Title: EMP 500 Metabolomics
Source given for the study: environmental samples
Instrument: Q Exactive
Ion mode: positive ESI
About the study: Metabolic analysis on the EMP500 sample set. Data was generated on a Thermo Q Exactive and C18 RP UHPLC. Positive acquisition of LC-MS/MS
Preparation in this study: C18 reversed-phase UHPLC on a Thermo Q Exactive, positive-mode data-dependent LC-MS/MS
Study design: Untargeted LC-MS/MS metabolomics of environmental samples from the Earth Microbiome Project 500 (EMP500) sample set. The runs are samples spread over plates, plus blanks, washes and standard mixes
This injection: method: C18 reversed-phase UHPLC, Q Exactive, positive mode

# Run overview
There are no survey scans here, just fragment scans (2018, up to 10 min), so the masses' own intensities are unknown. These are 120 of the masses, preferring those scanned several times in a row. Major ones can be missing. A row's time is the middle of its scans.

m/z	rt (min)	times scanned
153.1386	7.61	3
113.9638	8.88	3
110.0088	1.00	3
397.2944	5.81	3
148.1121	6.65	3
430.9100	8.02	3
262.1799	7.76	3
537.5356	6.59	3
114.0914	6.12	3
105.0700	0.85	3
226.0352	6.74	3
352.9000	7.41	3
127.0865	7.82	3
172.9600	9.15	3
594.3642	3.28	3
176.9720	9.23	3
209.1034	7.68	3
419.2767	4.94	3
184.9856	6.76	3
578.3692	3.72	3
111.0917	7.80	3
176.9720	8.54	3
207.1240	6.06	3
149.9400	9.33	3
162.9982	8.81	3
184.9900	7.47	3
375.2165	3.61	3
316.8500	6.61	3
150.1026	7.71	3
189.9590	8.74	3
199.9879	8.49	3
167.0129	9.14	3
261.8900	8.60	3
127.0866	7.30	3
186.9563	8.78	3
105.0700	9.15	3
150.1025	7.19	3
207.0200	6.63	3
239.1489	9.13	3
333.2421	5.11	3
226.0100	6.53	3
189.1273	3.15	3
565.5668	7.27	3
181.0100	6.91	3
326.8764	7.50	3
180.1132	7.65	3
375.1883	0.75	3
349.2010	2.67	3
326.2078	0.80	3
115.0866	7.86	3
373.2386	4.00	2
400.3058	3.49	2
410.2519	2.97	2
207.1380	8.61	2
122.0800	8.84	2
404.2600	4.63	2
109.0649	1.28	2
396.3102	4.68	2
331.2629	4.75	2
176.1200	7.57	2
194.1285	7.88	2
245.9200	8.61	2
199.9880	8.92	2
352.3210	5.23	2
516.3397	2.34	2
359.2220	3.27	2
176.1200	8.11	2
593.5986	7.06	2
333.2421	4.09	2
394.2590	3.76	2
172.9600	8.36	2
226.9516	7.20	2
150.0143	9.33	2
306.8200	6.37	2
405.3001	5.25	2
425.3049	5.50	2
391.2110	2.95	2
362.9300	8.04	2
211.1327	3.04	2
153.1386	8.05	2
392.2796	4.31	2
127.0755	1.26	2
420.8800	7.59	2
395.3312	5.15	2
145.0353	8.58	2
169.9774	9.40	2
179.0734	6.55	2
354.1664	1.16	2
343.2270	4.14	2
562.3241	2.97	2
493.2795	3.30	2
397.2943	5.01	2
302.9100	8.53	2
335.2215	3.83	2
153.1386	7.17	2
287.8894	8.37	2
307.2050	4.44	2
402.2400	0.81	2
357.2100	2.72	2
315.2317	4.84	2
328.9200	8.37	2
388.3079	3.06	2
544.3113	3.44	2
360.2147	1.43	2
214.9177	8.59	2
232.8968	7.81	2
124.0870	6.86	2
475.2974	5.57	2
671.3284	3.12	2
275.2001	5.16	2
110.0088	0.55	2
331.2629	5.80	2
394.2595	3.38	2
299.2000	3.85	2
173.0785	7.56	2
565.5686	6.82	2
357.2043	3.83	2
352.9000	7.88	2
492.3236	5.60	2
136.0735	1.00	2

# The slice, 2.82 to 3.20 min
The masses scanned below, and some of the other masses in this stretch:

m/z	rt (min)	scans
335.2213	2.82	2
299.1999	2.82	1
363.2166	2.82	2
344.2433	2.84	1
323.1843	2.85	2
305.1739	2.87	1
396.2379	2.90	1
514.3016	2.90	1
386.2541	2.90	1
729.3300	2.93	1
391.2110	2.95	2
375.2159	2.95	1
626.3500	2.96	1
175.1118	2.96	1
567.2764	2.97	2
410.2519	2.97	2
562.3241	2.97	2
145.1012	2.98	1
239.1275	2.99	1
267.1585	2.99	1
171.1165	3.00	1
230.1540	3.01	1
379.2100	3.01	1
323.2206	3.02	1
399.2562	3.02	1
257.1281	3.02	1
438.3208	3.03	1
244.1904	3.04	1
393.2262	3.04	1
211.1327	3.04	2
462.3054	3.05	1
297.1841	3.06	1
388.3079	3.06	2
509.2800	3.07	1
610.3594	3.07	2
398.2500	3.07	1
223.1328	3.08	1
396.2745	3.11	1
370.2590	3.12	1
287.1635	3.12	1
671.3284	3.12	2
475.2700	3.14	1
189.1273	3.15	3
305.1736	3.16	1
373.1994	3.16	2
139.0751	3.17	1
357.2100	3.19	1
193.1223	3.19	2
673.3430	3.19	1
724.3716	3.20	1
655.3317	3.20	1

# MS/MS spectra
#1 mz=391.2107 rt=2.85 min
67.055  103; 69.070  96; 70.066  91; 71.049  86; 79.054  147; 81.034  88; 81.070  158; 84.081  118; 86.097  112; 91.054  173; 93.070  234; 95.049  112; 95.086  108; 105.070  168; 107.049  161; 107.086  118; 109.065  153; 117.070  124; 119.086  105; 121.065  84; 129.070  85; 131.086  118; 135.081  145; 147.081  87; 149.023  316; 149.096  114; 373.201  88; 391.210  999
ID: Mass differences fit H2O to 373.201. Fragments with one fitting formula: 129.070 C10H9+, 119.086 C9H11+, 117.070 C9H9+, 107.086 C8H11+, 105.070 C8H9+, 95.086 C7H11+, 93.070 C7H9+, 91.054 C7H7+, 86.097 C5H12N+, 84.081 C5H10N+, 81.070 C6H9+, 81.034 C5H5O+, 79.054 C6H7+, 71.049 C4H7O+, 70.066 C4H8N+, 69.070 C5H9+, 67.055 C5H7+. Possible markers: 91.054 (benzyl or tropylium), 86.097 (leucine or isoleucine immonium), 84.081 (lysine or pipecolate immonium).

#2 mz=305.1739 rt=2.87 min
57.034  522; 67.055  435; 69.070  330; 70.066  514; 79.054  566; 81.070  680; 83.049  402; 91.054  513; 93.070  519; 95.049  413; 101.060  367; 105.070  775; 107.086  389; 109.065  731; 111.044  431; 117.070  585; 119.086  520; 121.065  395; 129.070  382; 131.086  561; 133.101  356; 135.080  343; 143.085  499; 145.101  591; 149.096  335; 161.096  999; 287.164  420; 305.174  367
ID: Mass differences fit H2O to 287.164. Fragments with one fitting formula: 149.096 C10H13O+, 143.085 C11H11+, 129.070 C10H9+, 119.086 C9H11+, 117.070 C9H9+, 107.086 C8H11+, 105.070 C8H9+, 93.070 C7H9+, 91.054 C7H7+, 81.070 C6H9+, 79.054 C6H7+, 70.066 C4H8N+, 69.070 C5H9+, 67.055 C5H7+, 57.034 C3H5O+. Possible markers: 91.054 (benzyl or tropylium), 70.066 (proline immonium).

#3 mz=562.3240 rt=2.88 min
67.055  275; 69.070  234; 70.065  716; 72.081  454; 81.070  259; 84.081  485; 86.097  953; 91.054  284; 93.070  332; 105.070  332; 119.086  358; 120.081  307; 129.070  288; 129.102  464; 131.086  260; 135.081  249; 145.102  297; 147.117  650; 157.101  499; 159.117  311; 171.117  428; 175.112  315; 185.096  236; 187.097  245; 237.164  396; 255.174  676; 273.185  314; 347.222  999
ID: Ion formula probably C27H48NO11+. This scan alone may not settle the call.
Peaks: m/z 67.055 C5H7+; m/z 69.070 C5H9+; m/z 81.070 C6H9+; m/z 91.054 C7H7+; m/z 93.070 C7H9+; m/z 105.070 C8H9+; m/z 119.086 C9H11+; m/z 129.070 C10H9+; m/z 135.081 C9H11O+; m/z 147.117 C11H15+; m/z 157.101 C12H13+; m/z 159.117 C12H15+; m/z 171.117 C13H15+; m/z 175.112 C12H15O+; m/z 185.096 C13H13O+; m/z 187.097 C9H15O4+; m/z 237.164 C18H21+; m/z 255.174 C18H23O+; m/z 273.185 C18H25O2+

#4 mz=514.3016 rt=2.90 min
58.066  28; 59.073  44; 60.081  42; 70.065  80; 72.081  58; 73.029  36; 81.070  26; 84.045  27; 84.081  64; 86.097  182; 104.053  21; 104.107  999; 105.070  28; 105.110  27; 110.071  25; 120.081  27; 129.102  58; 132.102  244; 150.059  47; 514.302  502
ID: Ion formula probably C26H44NO9+. This ion alone may not settle the call.
Peaks: m/z 60.081 C3H10N+; m/z 70.065 C4H8N+; m/z 72.081 C4H10N+; m/z 84.081 C5H10N+; m/z 86.097 C5H12N+; m/z 104.107 C5H14NO+; m/z 132.102 C6H14NO2+; m/z 514.302 C26H44NO9+ (precursor)

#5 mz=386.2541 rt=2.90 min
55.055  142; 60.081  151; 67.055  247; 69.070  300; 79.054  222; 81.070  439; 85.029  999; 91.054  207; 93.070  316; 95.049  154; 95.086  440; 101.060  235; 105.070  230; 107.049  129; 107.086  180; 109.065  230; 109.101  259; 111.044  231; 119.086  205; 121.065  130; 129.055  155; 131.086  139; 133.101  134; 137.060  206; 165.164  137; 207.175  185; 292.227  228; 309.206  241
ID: Level 3: CAR 13:2;O2 | C20H35NO6 | [M+H]+.
Peaks: m/z 55.055 C4H7+; m/z 60.081 C3H10N+; m/z 67.055 C5H7+; m/z 69.070 C5H9+; m/z 79.054 C6H7+; m/z 81.070 C6H9+; m/z 85.029 C4H5O2+; m/z 91.054 C7H7+; m/z 93.070 C7H9+; m/z 95.049 C6H7O+; m/z 95.086 C7H11+; m/z 101.060 C5H9O2+; m/z 105.070 C8H9+; m/z 107.049 C7H7O+; m/z 107.086 C8H11+; m/z 109.065 C7H9O+; m/z 109.101 C8H13+; m/z 111.044 C6H7O2+; m/z 119.086 C9H11+; m/z 121.065 C8H9O+; m/z 129.055 C6H9O3+; m/z 137.060 C8H9O2+; m/z 165.164 C12H21+; m/z 207.175 C14H23O+ (C6H13NO5 lost); m/z 292.227 C18H30NO2+ (C2H6O4 lost); m/z 309.206 C18H29O4+ (C2H7NO2 lost)

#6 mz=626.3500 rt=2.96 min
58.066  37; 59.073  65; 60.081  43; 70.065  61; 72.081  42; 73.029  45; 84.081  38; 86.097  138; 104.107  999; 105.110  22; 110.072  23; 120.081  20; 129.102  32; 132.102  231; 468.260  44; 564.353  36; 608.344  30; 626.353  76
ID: Fragments with one fitting formula: 104.107 C5H14NO+, 86.097 C5H12N+, 70.065 C4H8N+. Possible markers: 104.107 (choline).

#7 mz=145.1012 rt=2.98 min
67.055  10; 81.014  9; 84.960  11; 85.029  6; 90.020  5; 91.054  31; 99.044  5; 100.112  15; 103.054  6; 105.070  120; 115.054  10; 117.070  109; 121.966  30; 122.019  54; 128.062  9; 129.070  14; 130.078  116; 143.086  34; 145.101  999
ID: Ion formula C11H13+; adduct and structure open.
Peaks: m/z 67.055 C5H7+ (C6H6 lost); m/z 91.054 C7H7+ (C4H6 lost); m/z 103.054 C8H7+ (C3H6 lost); m/z 105.070 C8H9+ (C3H4 lost); m/z 115.054 C9H7+ (C2H6 lost); m/z 117.070 C9H9+ (C2H4 lost); m/z 129.070 C10H9+ (CH4 lost); m/z 130.078 C10H10+•

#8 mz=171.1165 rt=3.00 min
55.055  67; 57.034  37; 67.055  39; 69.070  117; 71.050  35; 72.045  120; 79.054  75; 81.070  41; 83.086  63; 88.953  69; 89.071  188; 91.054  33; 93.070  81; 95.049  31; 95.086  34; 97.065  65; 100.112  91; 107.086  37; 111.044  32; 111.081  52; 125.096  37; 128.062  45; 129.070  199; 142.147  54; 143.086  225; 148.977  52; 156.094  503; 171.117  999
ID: Ion formula C13H15+; adduct and structure open.
Peaks: m/z 55.055 C4H7+ (C9H8 lost); m/z 67.055 C5H7+ (C8H8 lost); m/z 69.070 C5H9+ (C8H6 lost); m/z 79.054 C6H7+ (C7H8 lost); m/z 81.070 C6H9+ (C7H6 lost); m/z 83.086 C6H11+ (C7H4 lost); m/z 91.054 C7H7+ (C6H8 lost); m/z 93.070 C7H9+ (C6H6 lost); m/z 95.086 C7H11+ (C6H4 lost); m/z 107.086 C8H11+ (C5H4 lost); m/z 129.070 C10H9+ (C3H6 lost); m/z 143.086 C11H11+ (C2H4 lost); m/z 156.094 C12H12+•; m/z 171.117 C13H15+ (precursor)

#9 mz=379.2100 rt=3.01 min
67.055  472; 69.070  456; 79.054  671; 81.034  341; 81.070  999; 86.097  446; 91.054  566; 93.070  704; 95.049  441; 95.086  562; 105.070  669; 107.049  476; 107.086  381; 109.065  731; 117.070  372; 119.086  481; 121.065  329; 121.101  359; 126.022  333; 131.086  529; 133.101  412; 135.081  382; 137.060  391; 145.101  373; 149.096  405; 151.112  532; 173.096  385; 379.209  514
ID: Fragments with one fitting formula: 119.086 C9H11+, 117.070 C9H9+, 107.086 C8H11+, 105.070 C8H9+, 95.086 C7H11+, 93.070 C7H9+, 91.054 C7H7+, 86.097 C5H12N+, 81.070 C6H9+, 79.054 C6H7+, 69.070 C5H9+, 67.055 C5H7+. Possible markers: 91.054 (benzyl or tropylium), 86.097 (leucine or isoleucine immonium).

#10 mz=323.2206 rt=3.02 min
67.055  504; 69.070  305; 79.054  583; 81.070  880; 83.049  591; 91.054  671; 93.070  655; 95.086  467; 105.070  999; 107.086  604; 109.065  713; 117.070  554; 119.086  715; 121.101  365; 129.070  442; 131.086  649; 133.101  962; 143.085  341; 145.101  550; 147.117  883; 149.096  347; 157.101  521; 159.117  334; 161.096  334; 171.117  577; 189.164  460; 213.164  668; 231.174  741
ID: Fragments with one fitting formula: 159.117 C12H15+, 147.117 C11H15+, 119.086 C9H11+, 117.070 C9H9+, 107.086 C8H11+, 105.070 C8H9+, 95.086 C7H11+, 93.070 C7H9+, 91.054 C7H7+, 81.070 C6H9+, 79.054 C6H7+, 69.070 C5H9+, 67.055 C5H7+. Possible markers: 91.054 (benzyl or tropylium).

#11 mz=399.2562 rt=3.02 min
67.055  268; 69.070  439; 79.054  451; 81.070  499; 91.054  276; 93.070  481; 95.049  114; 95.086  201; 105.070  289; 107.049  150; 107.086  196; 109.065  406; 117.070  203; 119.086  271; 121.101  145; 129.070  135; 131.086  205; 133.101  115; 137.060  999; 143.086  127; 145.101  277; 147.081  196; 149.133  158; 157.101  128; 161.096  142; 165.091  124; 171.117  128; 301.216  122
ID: Formula candidates: C22H39O4S+ 0.73. Assuming C22H39O4S+: assigned product ions: 301.216 C20H29O2+, 171.117 C13H15+, 165.091 C10H13O2+, 161.096 C11H13O+, 157.101 C12H13+, 149.133 C11H17+, 147.081 C10H11O+, 143.086 C11H11+, 137.060 C8H9O2+, 129.070 C10H9+, 119.086 C9H11+, 117.070 C9H9+, 109.065 C7H9O+, 107.086 C8H11+, 107.049 C7H7O+, 105.070 C8H9+, 95.086 C7H11+, 95.049 C6H7O+, 93.070 C7H9+, 91.054 C7H7+, 81.070 C6H9+, 79.054 C6H7+, 69.070 C5H9+, 67.055 C5H7+.

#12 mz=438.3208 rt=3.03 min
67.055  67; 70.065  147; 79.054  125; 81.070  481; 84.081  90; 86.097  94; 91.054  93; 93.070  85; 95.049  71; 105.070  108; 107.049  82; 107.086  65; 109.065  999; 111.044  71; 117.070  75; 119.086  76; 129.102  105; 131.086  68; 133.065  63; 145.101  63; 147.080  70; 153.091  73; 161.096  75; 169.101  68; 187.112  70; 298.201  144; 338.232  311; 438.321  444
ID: Ion formula probably C25H44NO5+.
Peaks: m/z 67.055 C5H7+; m/z 70.065 C4H8N+; m/z 79.054 C6H7+; m/z 81.070 C6H9+; m/z 84.081 C5H10N+; m/z 86.097 C5H12N+; m/z 91.054 C7H7+; m/z 93.070 C7H9+; m/z 95.049 C6H7O+; m/z 105.070 C8H9+; m/z 107.049 C7H7O+; m/z 107.086 C8H11+; m/z 109.065 C7H9O+; m/z 111.044 C6H7O2+; m/z 117.070 C9H9+; m/z 119.086 C9H11+; m/z 133.065 C9H9O+; m/z 147.080 C10H11O+; m/z 153.091 C9H13O2+; m/z 161.096 C11H13O+; m/z 169.101 C13H13+; m/z 187.112 C13H15O+; m/z 298.201 C16H28NO4+ (C9H16O lost); m/z 338.232 C19H32NO4+ (C6H12O lost); m/z 438.321 C25H44NO5+ (precursor)

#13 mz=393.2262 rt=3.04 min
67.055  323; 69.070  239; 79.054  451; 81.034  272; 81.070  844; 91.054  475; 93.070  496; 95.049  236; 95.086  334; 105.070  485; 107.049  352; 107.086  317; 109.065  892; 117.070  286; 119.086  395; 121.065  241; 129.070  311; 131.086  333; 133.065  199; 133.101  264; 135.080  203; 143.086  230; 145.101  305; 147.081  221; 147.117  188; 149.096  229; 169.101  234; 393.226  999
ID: Fragments with one fitting formula: 169.101 C13H13+, 147.117 C11H15+, 143.086 C11H11+, 129.070 C10H9+, 119.086 C9H11+, 117.070 C9H9+, 107.086 C8H11+, 105.070 C8H9+, 95.086 C7H11+, 93.070 C7H9+, 91.054 C7H7+, 81.070 C6H9+, 81.034 C5H5O+, 79.054 C6H7+, 69.070 C5H9+, 67.055 C5H7+. Possible markers: 91.054 (benzyl or tropylium).

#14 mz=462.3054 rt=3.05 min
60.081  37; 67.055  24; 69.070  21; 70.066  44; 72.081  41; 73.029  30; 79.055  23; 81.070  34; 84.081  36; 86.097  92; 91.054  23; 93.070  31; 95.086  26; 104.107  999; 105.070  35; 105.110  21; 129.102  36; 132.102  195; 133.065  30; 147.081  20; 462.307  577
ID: Ion formula probably C23H44NO8+. This scan alone may not settle the call.

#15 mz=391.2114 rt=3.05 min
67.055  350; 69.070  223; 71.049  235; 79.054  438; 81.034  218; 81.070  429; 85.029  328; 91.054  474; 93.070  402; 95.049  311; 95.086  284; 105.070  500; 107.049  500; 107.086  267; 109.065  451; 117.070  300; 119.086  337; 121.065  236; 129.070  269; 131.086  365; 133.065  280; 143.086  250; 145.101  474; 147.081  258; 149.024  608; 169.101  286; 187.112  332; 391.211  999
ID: Fragments with one fitting formula: 169.101 C13H13+, 143.086 C11H11+, 129.070 C10H9+, 119.086 C9H11+, 117.070 C9H9+, 107.086 C8H11+, 105.070 C8H9+, 95.086 C7H11+, 93.070 C7H9+, 91.054 C7H7+, 85.029 C4H5O2+, 81.070 C6H9+, 81.034 C5H5O+, 79.054 C6H7+, 71.049 C4H7O+, 69.070 C5H9+, 67.055 C5H7+. Possible markers: 91.054 (benzyl or tropylium).

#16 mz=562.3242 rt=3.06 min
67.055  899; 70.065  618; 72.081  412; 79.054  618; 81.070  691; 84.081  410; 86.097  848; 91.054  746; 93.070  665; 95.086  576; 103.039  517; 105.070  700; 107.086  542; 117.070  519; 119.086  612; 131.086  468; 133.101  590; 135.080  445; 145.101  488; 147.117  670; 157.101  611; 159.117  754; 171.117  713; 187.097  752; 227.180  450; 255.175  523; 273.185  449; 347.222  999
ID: Ion formula probably C27H48NO11+. This scan alone may not settle the call.
Peaks: m/z 67.055 C5H7+; m/z 79.054 C6H7+; m/z 81.070 C6H9+; m/z 91.054 C7H7+; m/z 93.070 C7H9+; m/z 95.086 C7H11+; m/z 103.039 C4H7O3+; m/z 105.070 C8H9+; m/z 107.086 C8H11+; m/z 117.070 C9H9+; m/z 119.086 C9H11+; m/z 135.080 C9H11O+; m/z 147.117 C11H15+; m/z 157.101 C12H13+; m/z 159.117 C12H15+; m/z 171.117 C13H15+; m/z 187.097 C9H15O4+; m/z 227.180 C17H23+; m/z 255.175 C18H23O+; m/z 273.185 C18H25O2+

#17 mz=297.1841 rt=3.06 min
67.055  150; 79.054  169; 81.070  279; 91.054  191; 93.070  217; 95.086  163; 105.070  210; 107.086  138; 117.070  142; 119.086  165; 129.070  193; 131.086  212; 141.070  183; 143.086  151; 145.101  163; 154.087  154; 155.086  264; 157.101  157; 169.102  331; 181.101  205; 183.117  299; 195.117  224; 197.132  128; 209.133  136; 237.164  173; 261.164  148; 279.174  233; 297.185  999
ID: Mass differences fit H2O to 279.174, 2 H2O to 261.164, C2H4O2 to 237.164. Fragments with one fitting formula: 169.102 C13H13+, 157.101 C12H13+, 155.086 C12H11+, 143.086 C11H11+, 141.070 C11H9+, 129.070 C10H9+, 119.086 C9H11+, 117.070 C9H9+, 107.086 C8H11+, 105.070 C8H9+, 95.086 C7H11+, 93.070 C7H9+, 91.054 C7H7+, 81.070 C6H9+, 79.054 C6H7+, 67.055 C5H7+. Possible markers: 91.054 (benzyl or tropylium).

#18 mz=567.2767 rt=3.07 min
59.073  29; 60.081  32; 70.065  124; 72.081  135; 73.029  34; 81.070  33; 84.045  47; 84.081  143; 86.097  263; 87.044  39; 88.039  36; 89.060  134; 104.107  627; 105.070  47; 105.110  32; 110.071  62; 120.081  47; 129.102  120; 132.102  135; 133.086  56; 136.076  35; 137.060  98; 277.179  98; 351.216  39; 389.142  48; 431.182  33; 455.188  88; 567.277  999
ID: Formula candidates: C24H43N2O13+ 0.11. Fragments with one fitting formula: 136.076 C8H10NO+, 120.081 C8H10N+, 105.070 C8H9+, 104.107 C5H14NO+, 89.060 C4H9O2+, 88.039 C3H6NO2+, 87.044 C4H7O2+, 86.097 C5H12N+, 84.081 C5H10N+, 84.045 C4H6NO+, 81.070 C6H9+, 73.029 C3H5O2+, 72.081 C4H10N+, 70.065 C4H8N+, 60.081 C3H10N+. Possible markers: 104.107 (choline), 89.060 (polyethylene glycol unit), 86.097 (leucine or isoleucine immonium).

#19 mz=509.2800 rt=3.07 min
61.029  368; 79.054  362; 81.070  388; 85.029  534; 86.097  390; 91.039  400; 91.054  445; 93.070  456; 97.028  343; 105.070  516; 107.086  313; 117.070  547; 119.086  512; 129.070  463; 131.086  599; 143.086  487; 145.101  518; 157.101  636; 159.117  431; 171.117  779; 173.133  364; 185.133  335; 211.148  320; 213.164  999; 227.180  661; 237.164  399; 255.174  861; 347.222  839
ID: Fragments with one fitting formula: 173.133 C13H17+, 171.117 C13H15+, 159.117 C12H15+, 157.101 C12H13+, 143.086 C11H11+, 129.070 C10H9+, 119.086 C9H11+, 117.070 C9H9+, 107.086 C8H11+, 105.070 C8H9+, 93.070 C7H9+, 91.054 C7H7+, 91.039 C3H7O3+, 86.097 C5H12N+, 85.029 C4H5O2+, 81.070 C6H9+, 79.054 C6H7+, 61.029 C2H5O2+. Possible markers: 91.054 (benzyl or tropylium), 86.097 (leucine or isoleucine immonium).

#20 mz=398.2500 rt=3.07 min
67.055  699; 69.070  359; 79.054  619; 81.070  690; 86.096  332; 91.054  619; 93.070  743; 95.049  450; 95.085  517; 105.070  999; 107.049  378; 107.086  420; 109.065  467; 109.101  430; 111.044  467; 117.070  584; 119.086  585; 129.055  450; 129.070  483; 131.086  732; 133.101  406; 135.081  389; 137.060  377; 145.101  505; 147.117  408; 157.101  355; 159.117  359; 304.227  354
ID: Fragments with one fitting formula: 159.117 C12H15+, 157.101 C12H13+, 147.117 C11H15+, 129.070 C10H9+, 119.086 C9H11+, 117.070 C9H9+, 109.101 C8H13+, 107.086 C8H11+, 105.070 C8H9+, 95.085 C7H11+, 93.070 C7H9+, 91.054 C7H7+, 86.096 C5H12N+, 81.070 C6H9+, 79.054 C6H7+, 69.070 C5H9+, 67.055 C5H7+. Possible markers: 91.054 (benzyl or tropylium), 86.096 (leucine or isoleucine immonium).

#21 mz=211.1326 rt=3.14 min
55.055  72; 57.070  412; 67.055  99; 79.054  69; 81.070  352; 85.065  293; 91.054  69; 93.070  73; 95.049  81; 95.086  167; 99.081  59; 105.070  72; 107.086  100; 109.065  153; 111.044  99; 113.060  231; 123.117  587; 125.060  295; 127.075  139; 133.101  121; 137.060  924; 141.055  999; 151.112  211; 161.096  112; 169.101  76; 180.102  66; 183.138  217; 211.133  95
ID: Ion formula C12H19O3+; adduct and structure open. This scan alone may not settle the call.
Peaks: m/z 55.055 C4H7+ (C8H12O3 lost); m/z 57.070 C4H9+ (C8H10O3 lost); m/z 67.055 C5H7+ (C7H12O3 lost); m/z 79.054 C6H7+ (C6H12O3 lost); m/z 81.070 C6H9+ (C6H10O3 lost); m/z 85.065 C5H9O+ (C7H10O2 lost); m/z 91.054 C7H7+ (C5H12O3 lost); m/z 93.070 C7H9+ (C5H10O3 lost); m/z 95.049 C6H7O+ (C6H12O2 lost); m/z 95.086 C7H11+ (C5H8O3 lost); m/z 99.081 C6H11O+ (C6H8O2 lost); m/z 105.070 C8H9+ (C4H10O3 lost); m/z 107.086 C8H11+ (C4H8O3 lost); m/z 109.065 C7H9O+ (C5H10O2 lost); m/z 111.044 C6H7O2+ (C6H12O lost); m/z 113.060 C6H9O2+ (C6H10O lost); m/z 123.117 C9H15+ (C3H4O3 lost); m/z 125.060 C7H9O2+ (C5H10O lost); m/z 127.075 C7H11O2+ (C5H8O lost); m/z 137.060 C8H9O2+ (C4H10O lost); m/z 141.055 C7H9O3+ (C5H10 lost); m/z 151.112 C10H15O+ (C2H4O2 lost); m/z 161.096 C11H13O+; m/z 183.138 C11H19O2+ (CO lost); m/z 211.133 C12H19O3+ (precursor)

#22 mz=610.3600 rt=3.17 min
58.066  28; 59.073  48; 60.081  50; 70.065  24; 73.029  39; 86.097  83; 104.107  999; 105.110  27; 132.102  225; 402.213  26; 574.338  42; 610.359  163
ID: Formula candidates: C32H52NO10+ 0.73. Assuming C32H52NO10+: fragment formulas: 574.338 C32H48NO8+, 132.102 C6H14NO2+, 104.107 C5H14NO+, 86.097 C5H12N+, 60.081 C3H10N+.

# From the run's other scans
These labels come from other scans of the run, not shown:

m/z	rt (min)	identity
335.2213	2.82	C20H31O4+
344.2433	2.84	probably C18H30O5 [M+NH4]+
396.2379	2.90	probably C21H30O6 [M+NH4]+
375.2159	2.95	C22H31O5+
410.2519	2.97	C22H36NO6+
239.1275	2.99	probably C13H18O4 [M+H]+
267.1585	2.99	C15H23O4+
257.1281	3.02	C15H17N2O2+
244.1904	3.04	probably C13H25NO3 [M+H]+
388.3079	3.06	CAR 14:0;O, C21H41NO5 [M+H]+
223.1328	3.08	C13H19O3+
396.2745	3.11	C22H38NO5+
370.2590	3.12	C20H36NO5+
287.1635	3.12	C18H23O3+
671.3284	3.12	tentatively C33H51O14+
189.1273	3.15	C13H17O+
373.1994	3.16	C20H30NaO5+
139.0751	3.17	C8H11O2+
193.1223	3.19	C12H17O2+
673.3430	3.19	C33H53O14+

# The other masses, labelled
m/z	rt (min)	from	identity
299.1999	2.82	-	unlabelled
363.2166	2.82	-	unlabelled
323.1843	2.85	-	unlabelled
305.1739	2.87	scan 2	unlabelled
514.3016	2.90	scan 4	tentatively C26H44NO9+
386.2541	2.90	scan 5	CAR 13:2;O2, C20H35NO6 [M+H]+
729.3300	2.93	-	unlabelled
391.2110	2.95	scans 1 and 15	unlabelled
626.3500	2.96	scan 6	unlabelled
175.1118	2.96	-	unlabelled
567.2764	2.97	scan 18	unlabelled
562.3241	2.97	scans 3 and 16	tentatively C27H48NO11+
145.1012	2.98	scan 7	C11H13+
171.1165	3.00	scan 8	C13H15+
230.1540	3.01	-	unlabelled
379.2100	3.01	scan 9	unlabelled
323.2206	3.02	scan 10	unlabelled
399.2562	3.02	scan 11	unlabelled
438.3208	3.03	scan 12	tentatively C25H44NO5+
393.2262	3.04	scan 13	unlabelled
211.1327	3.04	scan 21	probably C12H19O3+
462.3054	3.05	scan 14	tentatively C23H44NO8+
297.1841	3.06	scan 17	unlabelled
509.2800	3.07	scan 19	unlabelled
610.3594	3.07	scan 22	unlabelled
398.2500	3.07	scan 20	unlabelled
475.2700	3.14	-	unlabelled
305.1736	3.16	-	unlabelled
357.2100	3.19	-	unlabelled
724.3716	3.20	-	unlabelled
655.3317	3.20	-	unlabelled